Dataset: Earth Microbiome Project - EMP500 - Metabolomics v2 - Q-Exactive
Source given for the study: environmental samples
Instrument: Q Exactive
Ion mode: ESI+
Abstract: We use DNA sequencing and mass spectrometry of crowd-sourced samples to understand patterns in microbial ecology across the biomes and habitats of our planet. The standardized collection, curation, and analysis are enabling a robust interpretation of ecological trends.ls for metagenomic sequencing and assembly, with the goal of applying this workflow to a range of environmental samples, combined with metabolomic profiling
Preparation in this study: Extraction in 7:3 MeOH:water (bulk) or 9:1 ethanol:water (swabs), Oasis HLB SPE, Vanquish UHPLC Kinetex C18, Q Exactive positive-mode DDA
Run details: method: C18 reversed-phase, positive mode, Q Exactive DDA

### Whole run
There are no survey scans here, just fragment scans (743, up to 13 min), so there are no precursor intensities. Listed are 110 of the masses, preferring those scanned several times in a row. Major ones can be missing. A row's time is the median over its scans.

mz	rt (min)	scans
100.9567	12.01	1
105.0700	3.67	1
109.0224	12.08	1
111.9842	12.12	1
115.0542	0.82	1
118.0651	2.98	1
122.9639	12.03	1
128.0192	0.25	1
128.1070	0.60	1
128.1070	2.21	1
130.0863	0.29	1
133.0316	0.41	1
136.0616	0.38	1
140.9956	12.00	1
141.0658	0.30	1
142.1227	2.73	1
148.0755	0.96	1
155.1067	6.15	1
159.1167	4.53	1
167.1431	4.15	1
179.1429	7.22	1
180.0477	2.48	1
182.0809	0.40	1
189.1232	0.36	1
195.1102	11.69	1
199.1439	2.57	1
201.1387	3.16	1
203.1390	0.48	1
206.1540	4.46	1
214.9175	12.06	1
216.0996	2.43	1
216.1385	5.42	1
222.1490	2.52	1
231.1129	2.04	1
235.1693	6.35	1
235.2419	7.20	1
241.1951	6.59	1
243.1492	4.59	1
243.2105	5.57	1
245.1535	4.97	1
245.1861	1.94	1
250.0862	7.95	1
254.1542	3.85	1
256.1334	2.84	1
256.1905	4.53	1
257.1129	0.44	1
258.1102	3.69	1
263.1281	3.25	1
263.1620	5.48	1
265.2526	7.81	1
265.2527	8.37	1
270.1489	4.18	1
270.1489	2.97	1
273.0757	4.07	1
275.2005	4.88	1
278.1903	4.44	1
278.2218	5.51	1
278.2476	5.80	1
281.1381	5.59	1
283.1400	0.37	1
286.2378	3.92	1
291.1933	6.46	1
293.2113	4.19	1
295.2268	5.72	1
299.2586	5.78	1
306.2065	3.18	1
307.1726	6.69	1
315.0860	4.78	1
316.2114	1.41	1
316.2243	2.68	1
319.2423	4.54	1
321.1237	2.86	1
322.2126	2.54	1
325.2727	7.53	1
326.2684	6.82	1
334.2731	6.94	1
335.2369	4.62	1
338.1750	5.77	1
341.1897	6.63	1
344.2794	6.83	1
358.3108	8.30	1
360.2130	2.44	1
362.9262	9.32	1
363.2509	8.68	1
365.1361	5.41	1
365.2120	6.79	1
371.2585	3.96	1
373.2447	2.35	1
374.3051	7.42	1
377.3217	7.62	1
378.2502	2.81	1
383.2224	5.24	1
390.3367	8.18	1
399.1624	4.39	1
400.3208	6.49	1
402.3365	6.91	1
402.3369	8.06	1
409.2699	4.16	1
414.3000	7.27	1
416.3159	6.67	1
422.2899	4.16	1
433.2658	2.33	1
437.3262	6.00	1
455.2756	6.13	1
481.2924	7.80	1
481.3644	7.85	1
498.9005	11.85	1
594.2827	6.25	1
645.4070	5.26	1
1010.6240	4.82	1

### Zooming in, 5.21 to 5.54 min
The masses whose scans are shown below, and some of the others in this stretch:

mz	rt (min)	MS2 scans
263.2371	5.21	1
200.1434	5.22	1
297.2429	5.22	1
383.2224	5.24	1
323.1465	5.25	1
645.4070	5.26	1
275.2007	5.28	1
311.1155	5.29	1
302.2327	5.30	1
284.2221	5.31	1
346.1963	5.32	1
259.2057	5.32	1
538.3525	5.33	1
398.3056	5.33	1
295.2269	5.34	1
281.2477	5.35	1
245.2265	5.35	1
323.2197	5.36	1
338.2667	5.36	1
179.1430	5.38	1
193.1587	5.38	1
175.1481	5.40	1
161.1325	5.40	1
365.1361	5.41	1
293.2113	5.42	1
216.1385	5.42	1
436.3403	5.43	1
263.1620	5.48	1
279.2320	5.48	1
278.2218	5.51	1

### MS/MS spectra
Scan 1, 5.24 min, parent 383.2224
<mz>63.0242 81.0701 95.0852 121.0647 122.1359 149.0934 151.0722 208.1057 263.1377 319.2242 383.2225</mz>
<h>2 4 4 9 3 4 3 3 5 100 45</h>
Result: Low-mass fragments fit 121.0647 C8H9O+. Formula: undetermined. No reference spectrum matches.

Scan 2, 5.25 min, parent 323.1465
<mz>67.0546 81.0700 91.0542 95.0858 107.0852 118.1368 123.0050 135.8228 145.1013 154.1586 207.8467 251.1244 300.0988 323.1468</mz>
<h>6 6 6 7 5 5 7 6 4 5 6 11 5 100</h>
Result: Best ion formula, uncertain: C15H24NaO6+. Confidence 0.89.
Assigned peaks:
67.0546: C5H7+
81.0700: C6H9+
91.0542: C7H7+
95.0858: C7H11+
107.0852: C8H11+
123.0050: C4H4NaO3+
145.1013: C11H13+
251.1244: C12H20NaO4+ (C3H4O2 lost)
323.1468: precursor

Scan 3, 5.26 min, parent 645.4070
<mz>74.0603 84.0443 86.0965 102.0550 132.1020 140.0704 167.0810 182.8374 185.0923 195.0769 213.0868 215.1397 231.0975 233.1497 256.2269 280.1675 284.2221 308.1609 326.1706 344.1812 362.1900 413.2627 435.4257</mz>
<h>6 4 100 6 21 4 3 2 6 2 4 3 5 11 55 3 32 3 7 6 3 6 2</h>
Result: Low-mass fragments fit 132.1020 C6H14NO2+, 102.0550 C4H8NO2+, 86.0965 C5H12N+, 74.0603 C3H8NO+. Commonly read as 86.0965 (leucine or isoleucine immonium), though other structures fit. Ranked ion formulas (unconfirmed): C31H57N4O10+ 0.28. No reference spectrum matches.

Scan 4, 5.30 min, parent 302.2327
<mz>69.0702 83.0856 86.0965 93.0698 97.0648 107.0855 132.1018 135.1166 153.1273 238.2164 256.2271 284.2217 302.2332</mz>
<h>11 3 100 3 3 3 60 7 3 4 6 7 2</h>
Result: Ion C16H32NO4+, likely [M+H]+ of C16H31NO4; structure open. Confidence 0.99. Class: Carboxylic acids and derivatives.
Assigned peaks:
69.0702: C5H9+
86.0965: C5H12N+
132.1018: C6H14NO2+
135.1166: C10H15+
238.2164: C15H28NO+ (CH2O2 + H2O lost)
256.2271: C15H30NO2+ (CH2O2 lost)
284.2217: C16H30NO3+ (H2O lost)
302.2332: precursor

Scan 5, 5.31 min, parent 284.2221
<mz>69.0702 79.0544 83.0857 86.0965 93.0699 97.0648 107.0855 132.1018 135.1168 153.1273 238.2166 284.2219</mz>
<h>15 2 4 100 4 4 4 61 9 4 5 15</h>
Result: Elutes with scan 4, and together they fit one molecule, C16H31NO4, as [M+H]+ there and [M+H-H2O]+ here. That would make the ion C16H30NO3+.
Assigned peaks:
69.0702: C5H9+
86.0965: C5H12N+
107.0855: C8H11+
132.1018: C6H14NO2+
135.1168: C10H15+
238.2166: C15H28NO+ (CH2O2 lost)
284.2219: precursor

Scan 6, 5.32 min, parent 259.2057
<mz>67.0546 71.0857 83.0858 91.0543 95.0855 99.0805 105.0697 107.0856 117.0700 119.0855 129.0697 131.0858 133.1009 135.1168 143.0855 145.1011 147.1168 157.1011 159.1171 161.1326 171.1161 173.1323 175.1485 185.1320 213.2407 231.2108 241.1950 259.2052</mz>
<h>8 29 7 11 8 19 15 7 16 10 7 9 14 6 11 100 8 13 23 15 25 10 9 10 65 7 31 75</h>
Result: Ion formula C18H27O+; adduct and structure open. Confidence 1.00. Class: Fatty Acyls.
Assigned peaks:
67.0546: C5H7+
71.0857: C5H11+
83.0858: C6H11+
91.0543: C7H7+
95.0855: C7H11+
99.0805: C6H11O+
105.0697: C8H9+
107.0856: C8H11+
117.0700: C9H9+
119.0855: C9H11+
129.0697: C10H9+
131.0858: C10H11+
133.1009: C10H13+
135.1168: C10H15+
143.0855: C11H11+
145.1011: C11H13+
147.1168: C11H15+
157.1011: C12H13+
159.1171: C12H15+
161.1326: C12H17+ (C6H10O lost)
171.1161: C13H15+ (C5H12O lost)
173.1323: C13H17+ (C5H10O lost)
175.1485: C13H19+ (C5H8O lost)
185.1320: C14H17+ (C4H10O lost)
231.2108: C17H27+ (CO lost)
241.1950: C18H25+ (H2O lost)
259.2052: precursor

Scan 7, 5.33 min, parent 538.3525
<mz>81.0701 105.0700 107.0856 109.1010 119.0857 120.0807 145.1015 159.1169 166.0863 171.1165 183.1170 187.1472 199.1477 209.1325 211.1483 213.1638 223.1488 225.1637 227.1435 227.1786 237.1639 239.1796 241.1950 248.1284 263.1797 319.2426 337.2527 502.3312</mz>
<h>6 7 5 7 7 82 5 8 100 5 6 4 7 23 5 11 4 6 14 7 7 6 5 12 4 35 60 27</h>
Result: Ion formula C33H48NO5+; adduct and structure open. Confidence 1.00. Class: Steroids and steroid derivatives.
Assigned peaks:
81.0701: C6H9+
105.0700: C8H9+
107.0856: C8H11+
109.1010: C8H13+
119.0857: C9H11+
120.0807: C8H10N+
145.1015: C11H13+
159.1169: C12H15+
166.0863: C9H12NO2+
171.1165: C13H15+
183.1170: C14H15+
187.1472: C14H19+
199.1477: C15H19+
209.1325: C16H17+
211.1483: C16H19+
213.1638: C16H21+
223.1488: C17H19+
225.1637: C17H21+
227.1435: C16H19O+
227.1786: C17H23+
237.1639: C18H21+
239.1796: C18H23+
241.1950: C18H25+
248.1284: C14H18NO3+
263.1797: C20H23+
319.2426: C24H31+
337.2527: C24H33O+
502.3312: C33H44NO3+ (2 H2O lost)

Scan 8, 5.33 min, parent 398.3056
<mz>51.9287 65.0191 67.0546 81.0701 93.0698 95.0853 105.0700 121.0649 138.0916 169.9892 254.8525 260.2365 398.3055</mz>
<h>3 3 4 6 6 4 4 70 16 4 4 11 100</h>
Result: Ion formula C26H40NO2+; adduct and structure open. Confidence 1.00.
Assigned peaks:
67.0546: C5H7+
81.0701: C6H9+
93.0698: C7H9+
95.0853: C7H11+
105.0700: C8H9+
121.0649: C8H9O+
138.0916: C8H12NO+
260.2365: C18H30N+
398.3055: precursor

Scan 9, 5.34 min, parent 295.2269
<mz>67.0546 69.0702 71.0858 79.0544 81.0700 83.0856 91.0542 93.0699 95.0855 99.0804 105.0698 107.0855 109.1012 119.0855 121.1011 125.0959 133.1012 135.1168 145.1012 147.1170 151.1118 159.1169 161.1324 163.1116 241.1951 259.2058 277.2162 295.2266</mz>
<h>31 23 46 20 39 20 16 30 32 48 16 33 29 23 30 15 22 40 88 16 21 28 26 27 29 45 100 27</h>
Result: Ion C18H31O3+, likely [M+H]+ of C18H30O3; structure open. Confidence 0.94. Class: Fatty Acyls.
Assigned peaks:
67.0546: C5H7+
69.0702: C5H9+
71.0858: C5H11+
79.0544: C6H7+
81.0700: C6H9+
83.0856: C6H11+
91.0542: C7H7+
93.0699: C7H9+
95.0855: C7H11+
99.0804: C6H11O+
105.0698: C8H9+
107.0855: C8H11+
109.1012: C8H13+
119.0855: C9H11+
121.1011: C9H13+
125.0959: C8H13O+
133.1012: C10H13+
135.1168: C10H15+
145.1012: C11H13+
147.1170: C11H15+
151.1118: C10H15O+
159.1169: C12H15+
161.1324: C12H17+
163.1116: C11H15O+
241.1951: C18H25+ (3 H2O lost)
259.2058: C18H27O+ (2 H2O lost)
277.2162: C18H29O2+ (H2O lost)
295.2266: precursor

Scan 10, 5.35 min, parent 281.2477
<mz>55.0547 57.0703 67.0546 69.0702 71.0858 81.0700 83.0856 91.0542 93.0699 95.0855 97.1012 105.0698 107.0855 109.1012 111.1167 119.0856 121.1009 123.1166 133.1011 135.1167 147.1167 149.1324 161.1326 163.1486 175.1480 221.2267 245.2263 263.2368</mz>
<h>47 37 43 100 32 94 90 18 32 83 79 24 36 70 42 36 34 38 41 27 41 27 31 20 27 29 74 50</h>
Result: Ion formula C18H33O2+; adduct and structure open. Confidence 1.00. Class: Fatty Acyls.
Assigned peaks:
55.0547: C4H7+
57.0703: C4H9+
67.0546: C5H7+
69.0702: C5H9+
71.0858: C5H11+
81.0700: C6H9+
83.0856: C6H11+
91.0542: C7H7+
93.0699: C7H9+
95.0855: C7H11+
97.1012: C7H13+
105.0698: C8H9+
107.0855: C8H11+
109.1012: C8H13+
111.1167: C8H15+
119.0856: C9H11+
121.1009: C9H13+
123.1166: C9H15+
133.1011: C10H13+
135.1167: C10H15+
147.1167: C11H15+
149.1324: C11H17+
163.1486: C12H19+
221.2267: C16H29+ (C2H4O2 lost)
245.2263: C18H29+ (2 H2O lost)
263.2368: C18H31O+ (H2O lost)

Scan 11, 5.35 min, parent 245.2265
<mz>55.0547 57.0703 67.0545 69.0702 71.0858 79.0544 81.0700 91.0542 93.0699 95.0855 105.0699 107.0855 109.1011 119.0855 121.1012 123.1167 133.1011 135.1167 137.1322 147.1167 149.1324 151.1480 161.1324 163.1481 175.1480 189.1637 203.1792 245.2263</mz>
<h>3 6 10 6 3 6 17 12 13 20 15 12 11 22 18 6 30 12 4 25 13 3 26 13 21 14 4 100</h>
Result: Ion formula C18H29+; adduct and structure open. Confidence 1.00.
Assigned peaks:
55.0547: C4H7+
57.0703: C4H9+
67.0545: C5H7+
69.0702: C5H9+
71.0858: C5H11+
79.0544: C6H7+
81.0700: C6H9+
91.0542: C7H7+
93.0699: C7H9+
95.0855: C7H11+
105.0699: C8H9+
107.0855: C8H11+
109.1011: C8H13+
119.0855: C9H11+
121.1012: C9H13+
123.1167: C9H15+
133.1011: C10H13+
135.1167: C10H15+
137.1322: C10H17+
147.1167: C11H15+ (C7H14 lost)
149.1324: C11H17+ (C7H12 lost)
151.1480: C11H19+ (C7H10 lost)
161.1324: C12H17+ (C6H12 lost)
163.1481: C12H19+ (C6H10 lost)
175.1480: C13H19+ (C5H10 lost)
189.1637: C14H21+ (C4H8 lost)
203.1792: C15H23+ (C3H6 lost)
245.2263: precursor

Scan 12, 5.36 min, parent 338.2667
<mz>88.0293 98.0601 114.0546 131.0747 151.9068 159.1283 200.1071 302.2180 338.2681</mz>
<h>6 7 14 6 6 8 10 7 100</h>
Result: Best ion formula, uncertain: C18H37NNaO3+. Another ion of the same compound would help confirm this.

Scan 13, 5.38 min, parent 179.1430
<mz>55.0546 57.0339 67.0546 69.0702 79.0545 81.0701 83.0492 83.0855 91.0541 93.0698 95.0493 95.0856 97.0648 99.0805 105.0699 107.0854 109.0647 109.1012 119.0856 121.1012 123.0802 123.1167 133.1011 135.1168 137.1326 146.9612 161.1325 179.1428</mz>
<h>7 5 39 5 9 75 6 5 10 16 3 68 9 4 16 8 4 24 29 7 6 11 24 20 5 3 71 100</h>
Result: Ion formula C12H19O+; adduct and structure open. Confidence 1.00.
Assigned peaks:
55.0546: C4H7+
57.0339: C3H5O+
67.0546: C5H7+
69.0702: C5H9+
79.0545: C6H7+
81.0701: C6H9+ (C6H10O lost)
83.0492: C5H7O+ (C7H12 lost)
83.0855: C6H11+ (C6H8O lost)
91.0541: C7H7+ (C5H12O lost)
93.0698: C7H9+ (C5H10O lost)
95.0493: C6H7O+ (C6H12 lost)
95.0856: C7H11+ (C5H8O lost)
97.0648: C6H9O+ (C6H10 lost)
99.0805: C6H11O+ (C6H8 lost)
105.0699: C8H9+ (C4H10O lost)
107.0854: C8H11+ (C4H8O lost)
109.0647: C7H9O+ (C5H10 lost)
109.1012: C8H13+ (C4H6O lost)
119.0856: C9H11+ (C3H8O lost)
121.1012: C9H13+ (C3H6O lost)
123.0802: C8H11O+ (C4H8 lost)
123.1167: C9H15+ (C3H4O lost)
133.1011: C10H13+ (C2H6O lost)
135.1168: C10H15+ (C2H4O lost)
137.1326: C10H17+ (C2H2O lost)
161.1325: C12H17+ (H2O lost)
179.1428: precursor

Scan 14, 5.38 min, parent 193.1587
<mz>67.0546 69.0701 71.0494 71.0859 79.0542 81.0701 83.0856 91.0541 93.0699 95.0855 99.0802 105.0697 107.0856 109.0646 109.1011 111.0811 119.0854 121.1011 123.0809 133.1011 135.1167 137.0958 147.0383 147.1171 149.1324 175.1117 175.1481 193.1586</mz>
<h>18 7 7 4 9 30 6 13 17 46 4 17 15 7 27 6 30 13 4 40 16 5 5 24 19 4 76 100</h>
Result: Ion formula C13H21O+; adduct and structure open. Confidence 1.00.
Assigned peaks:
67.0546: C5H7+
69.0701: C5H9+
71.0494: C4H7O+
71.0859: C5H11+
79.0542: C6H7+
81.0701: C6H9+
83.0856: C6H11+
91.0541: C7H7+
93.0699: C7H9+
95.0855: C7H11+ (C6H10O lost)
99.0802: C6H11O+ (C7H10 lost)
105.0697: C8H9+ (C5H12O lost)
107.0856: C8H11+ (C5H10O lost)
109.0646: C7H9O+ (C6H12 lost)
109.1011: C8H13+ (C5H8O lost)
111.0811: C7H11O+ (C6H10 lost)
119.0854: C9H11+ (C4H10O lost)
121.1011: C9H13+ (C4H8O lost)
123.0809: C8H11O+ (C5H10 lost)
133.1011: C10H13+ (C3H8O lost)
135.1167: C10H15+ (C3H6O lost)
137.0958: C9H13O+ (C4H8 lost)
147.1171: C11H15+ (C2H6O lost)
149.1324: C11H17+ (C2H4O lost)
175.1481: C13H19+ (H2O lost)
193.1586: precursor

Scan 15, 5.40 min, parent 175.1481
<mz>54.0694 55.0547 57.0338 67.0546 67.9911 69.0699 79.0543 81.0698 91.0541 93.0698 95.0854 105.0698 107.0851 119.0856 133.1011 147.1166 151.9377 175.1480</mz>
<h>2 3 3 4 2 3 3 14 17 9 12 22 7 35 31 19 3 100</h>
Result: Ion formula C13H19+; adduct and structure open. Confidence 1.00.
Assigned peaks:
55.0547: C4H7+
67.0546: C5H7+
69.0699: C5H9+
79.0543: C6H7+ (C7H12 lost)
81.0698: C6H9+ (C7H10 lost)
91.0541: C7H7+ (C6H12 lost)
93.0698: C7H9+ (C6H10 lost)
95.0854: C7H11+ (C6H8 lost)
105.0698: C8H9+ (C5H10 lost)
107.0851: C8H11+ (C5H8 lost)
119.0856: C9H11+ (C4H8 lost)
133.1011: C10H13+ (C3H6 lost)
147.1166: C11H15+ (C2H4 lost)
175.1480: precursor

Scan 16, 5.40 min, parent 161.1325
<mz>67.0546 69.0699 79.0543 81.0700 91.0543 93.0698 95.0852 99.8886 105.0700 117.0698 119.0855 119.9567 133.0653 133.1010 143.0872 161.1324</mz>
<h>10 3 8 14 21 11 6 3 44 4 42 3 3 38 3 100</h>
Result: Ion formula C12H17+; adduct and structure open. Confidence 0.99.
Assigned peaks:
67.0546: C5H7+ (C7H10 lost)
69.0699: C5H9+ (C7H8 lost)
79.0543: C6H7+ (C6H10 lost)
81.0700: C6H9+ (C6H8 lost)
91.0543: C7H7+ (C5H10 lost)
93.0698: C7H9+ (C5H8 lost)
95.0852: C7H11+ (C5H6 lost)
105.0700: C8H9+ (C4H8 lost)
117.0698: C9H9+ (C3H8 lost)
119.0855: C9H11+ (C3H6 lost)
133.1010: C10H13+ (C2H4 lost)
161.1324: precursor

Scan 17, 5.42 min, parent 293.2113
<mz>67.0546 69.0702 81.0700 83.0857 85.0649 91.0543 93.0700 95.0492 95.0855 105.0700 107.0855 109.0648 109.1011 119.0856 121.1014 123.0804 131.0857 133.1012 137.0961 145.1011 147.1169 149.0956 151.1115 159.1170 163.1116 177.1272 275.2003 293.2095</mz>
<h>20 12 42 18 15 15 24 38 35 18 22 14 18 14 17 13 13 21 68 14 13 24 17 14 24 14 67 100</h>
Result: Ion formula C18H29O3+; adduct and structure open. Confidence 1.00.
Assigned peaks:
67.0546: C5H7+
69.0702: C5H9+
81.0700: C6H9+
83.0857: C6H11+
85.0649: C5H9O+
91.0543: C7H7+
93.0700: C7H9+
95.0492: C6H7O+
95.0855: C7H11+
105.0700: C8H9+
107.0855: C8H11+
109.0648: C7H9O+
109.1011: C8H13+
119.0856: C9H11+
121.1014: C9H13+
123.0804: C8H11O+
131.0857: C10H11+
133.1012: C10H13+
137.0961: C9H13O+
145.1011: C11H13+
147.1169: C11H15+
149.0956: C10H13O+
151.1115: C10H15O+
159.1170: C12H15+
163.1116: C11H15O+
177.1272: C12H17O+
275.2003: C18H27O2+ (H2O lost)
293.2095: precursor

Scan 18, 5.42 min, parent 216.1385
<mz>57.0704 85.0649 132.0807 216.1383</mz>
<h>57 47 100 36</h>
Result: Ion C14H18NO+, likely [M+H]+ of C14H17NO; structure open. Confidence 0.97. Class: Indoles and derivatives.
Assigned peaks:
57.0704: C4H9+
85.0649: C5H9O+
132.0807: C9H10N+ (C5H8O lost)
216.1383: precursor
Chance of each structure for C14H17NO [M+H]+:
CC(C)CC(=O)Cc1c[nH]c2ccccc12 (in silico), p=0.13
other, p=0.87

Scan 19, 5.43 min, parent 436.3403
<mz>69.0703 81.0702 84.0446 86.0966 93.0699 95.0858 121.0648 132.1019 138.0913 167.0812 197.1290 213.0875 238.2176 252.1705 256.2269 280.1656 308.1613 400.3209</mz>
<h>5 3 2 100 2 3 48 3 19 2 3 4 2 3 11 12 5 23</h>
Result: Ion C24H47NNaO4+, likely [M+Na]+ of C24H47NO4; structure open. Another ion of the same compound would help confirm this. Confidence 0.76.
Assigned peaks:
69.0703: C5H9+
86.0966: C5H12N+
121.0648: C8H9O+
138.0913: C8H12NO+
256.2269: C15H30NO2+

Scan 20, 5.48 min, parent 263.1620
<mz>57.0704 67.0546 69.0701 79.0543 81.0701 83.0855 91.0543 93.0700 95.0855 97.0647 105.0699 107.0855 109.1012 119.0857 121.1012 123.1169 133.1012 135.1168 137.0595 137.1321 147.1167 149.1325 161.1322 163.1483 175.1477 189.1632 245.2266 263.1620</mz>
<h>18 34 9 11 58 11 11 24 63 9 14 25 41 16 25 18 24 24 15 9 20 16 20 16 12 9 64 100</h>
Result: Best ion formula, uncertain: C14H24NaO3+. Confidence 0.72.
Assigned peaks:
57.0704: C4H9+
67.0546: C5H7+
69.0701: C5H9+
79.0543: C6H7+
81.0701: C6H9+
83.0855: C6H11+
91.0543: C7H7+
93.0700: C7H9+
95.0855: C7H11+
97.0647: C6H9O+
105.0699: C8H9+
107.0855: C8H11+
109.1012: C8H13+
119.0857: C9H11+
121.1012: C9H13+
123.1169: C9H15+
133.1012: C10H13+
135.1168: C10H15+
137.0595: C8H9O2+
137.1321: C10H17+
147.1167: C11H15+
149.1325: C11H17+
161.1322: C12H17+
163.1483: C12H19+
175.1477: C13H19+
189.1632: C14H21+
263.1620: precursor

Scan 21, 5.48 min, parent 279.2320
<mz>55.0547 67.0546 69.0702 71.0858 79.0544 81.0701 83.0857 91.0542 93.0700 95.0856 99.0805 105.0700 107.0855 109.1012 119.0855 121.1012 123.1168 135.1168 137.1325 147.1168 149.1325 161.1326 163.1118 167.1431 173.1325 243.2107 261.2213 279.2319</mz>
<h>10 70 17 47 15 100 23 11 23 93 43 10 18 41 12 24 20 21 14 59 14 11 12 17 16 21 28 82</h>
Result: Ion formula C18H31O2+; adduct and structure open. Confidence 1.00. Class: Fatty Acyls.
Assigned peaks:
55.0547: C4H7+
67.0546: C5H7+
69.0702: C5H9+
71.0858: C5H11+
79.0544: C6H7+
81.0701: C6H9+
83.0857: C6H11+
91.0542: C7H7+
93.0700: C7H9+
95.0856: C7H11+
99.0805: C6H11O+
105.0700: C8H9+
107.0855: C8H11+
109.1012: C8H13+
119.0855: C9H11+
121.1012: C9H13+
123.1168: C9H15+
135.1168: C10H15+
137.1325: C10H17+
147.1168: C11H15+
149.1325: C11H17+
161.1326: C12H17+
163.1118: C11H15O+
167.1431: C11H19O+
243.2107: C18H27+ (2 H2O lost)
261.2213: C18H29O+ (H2O lost)
279.2319: precursor

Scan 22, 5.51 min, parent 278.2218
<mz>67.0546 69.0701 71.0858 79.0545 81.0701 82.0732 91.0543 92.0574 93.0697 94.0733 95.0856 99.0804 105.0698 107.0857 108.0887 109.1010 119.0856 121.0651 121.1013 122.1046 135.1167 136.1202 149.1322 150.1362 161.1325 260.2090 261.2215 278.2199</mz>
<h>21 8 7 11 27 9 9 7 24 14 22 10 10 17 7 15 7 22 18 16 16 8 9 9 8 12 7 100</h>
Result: Ranked ion formulas (unconfirmed): C16H28N3O+ 0.55. The first would be C16H27N3O as [M+H]+. If C16H28N3O+: fragments: 161.1325 C12H17+, 149.1322 C11H17+, 135.1167 C10H15+, 121.1013 C9H13+, 121.0651 C8H9O+, 119.0856 C9H11+, 109.1010 C8H13+, 107.0857 C8H11+, 105.0698 C8H9+, 99.0804 C6H11O+, 95.0856 C7H11+, 93.0697 C7H9+, 91.0543 C7H7+, 81.0701 C6H9+, 79.0545 C6H7+, 71.0858 C5H11+, 69.0701 C5H9+, 67.0546 C5H7+. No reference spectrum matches.

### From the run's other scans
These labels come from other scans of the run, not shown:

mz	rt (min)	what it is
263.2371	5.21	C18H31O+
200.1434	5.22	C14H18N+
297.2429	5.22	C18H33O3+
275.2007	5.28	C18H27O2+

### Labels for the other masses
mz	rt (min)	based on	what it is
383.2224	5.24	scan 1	not assigned
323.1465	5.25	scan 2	tentatively C15H24NaO6+
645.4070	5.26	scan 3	not assigned
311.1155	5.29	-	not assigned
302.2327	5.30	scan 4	probably C16H31NO4 [M+H]+
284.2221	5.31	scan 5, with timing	probably [M+H-H2O]+ of the molecule that gives 302.2327 (C16H31NO4)
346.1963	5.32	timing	probably [M+2Na-H]+ of the molecule that gives 302.2327 (C16H31NO4)
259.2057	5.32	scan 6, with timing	probably [M+H-2H2O]+ of the molecule that gives 295.2269 (C18H30O3)
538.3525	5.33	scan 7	C33H48NO5+
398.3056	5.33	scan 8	C26H40NO2+
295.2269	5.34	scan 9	probably C18H30O3 [M+H]+
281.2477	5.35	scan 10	C18H33O2+
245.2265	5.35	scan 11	C18H29+
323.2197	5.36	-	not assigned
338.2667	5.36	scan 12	tentatively C18H37NNaO3+
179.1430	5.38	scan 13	C12H19O+
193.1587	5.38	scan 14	C13H21O+
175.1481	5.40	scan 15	C13H19+
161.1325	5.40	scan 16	C12H17+
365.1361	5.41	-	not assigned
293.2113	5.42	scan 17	C18H29O3+
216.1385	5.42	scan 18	probably C14H17NO [M+H]+
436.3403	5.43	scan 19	probably C24H47NO4 [M+Na]+
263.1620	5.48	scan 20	tentatively C14H24NaO3+
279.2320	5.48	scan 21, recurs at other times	C18H31O2+ (perhaps background, or a peak's tail)
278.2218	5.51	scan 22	not assigned

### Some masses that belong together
- At 5.30 min, 3 masses probably come from one molecule, C16H31NO4: 302.2327 [M+H]+, 284.2221 [M+H-H2O]+ and 346.1963 [M+2Na-H]+.
- At 5.34 min, 2 masses probably come from one molecule, C18H30O3: 295.2269 [M+H]+ and 259.2057 [M+H-2H2O]+.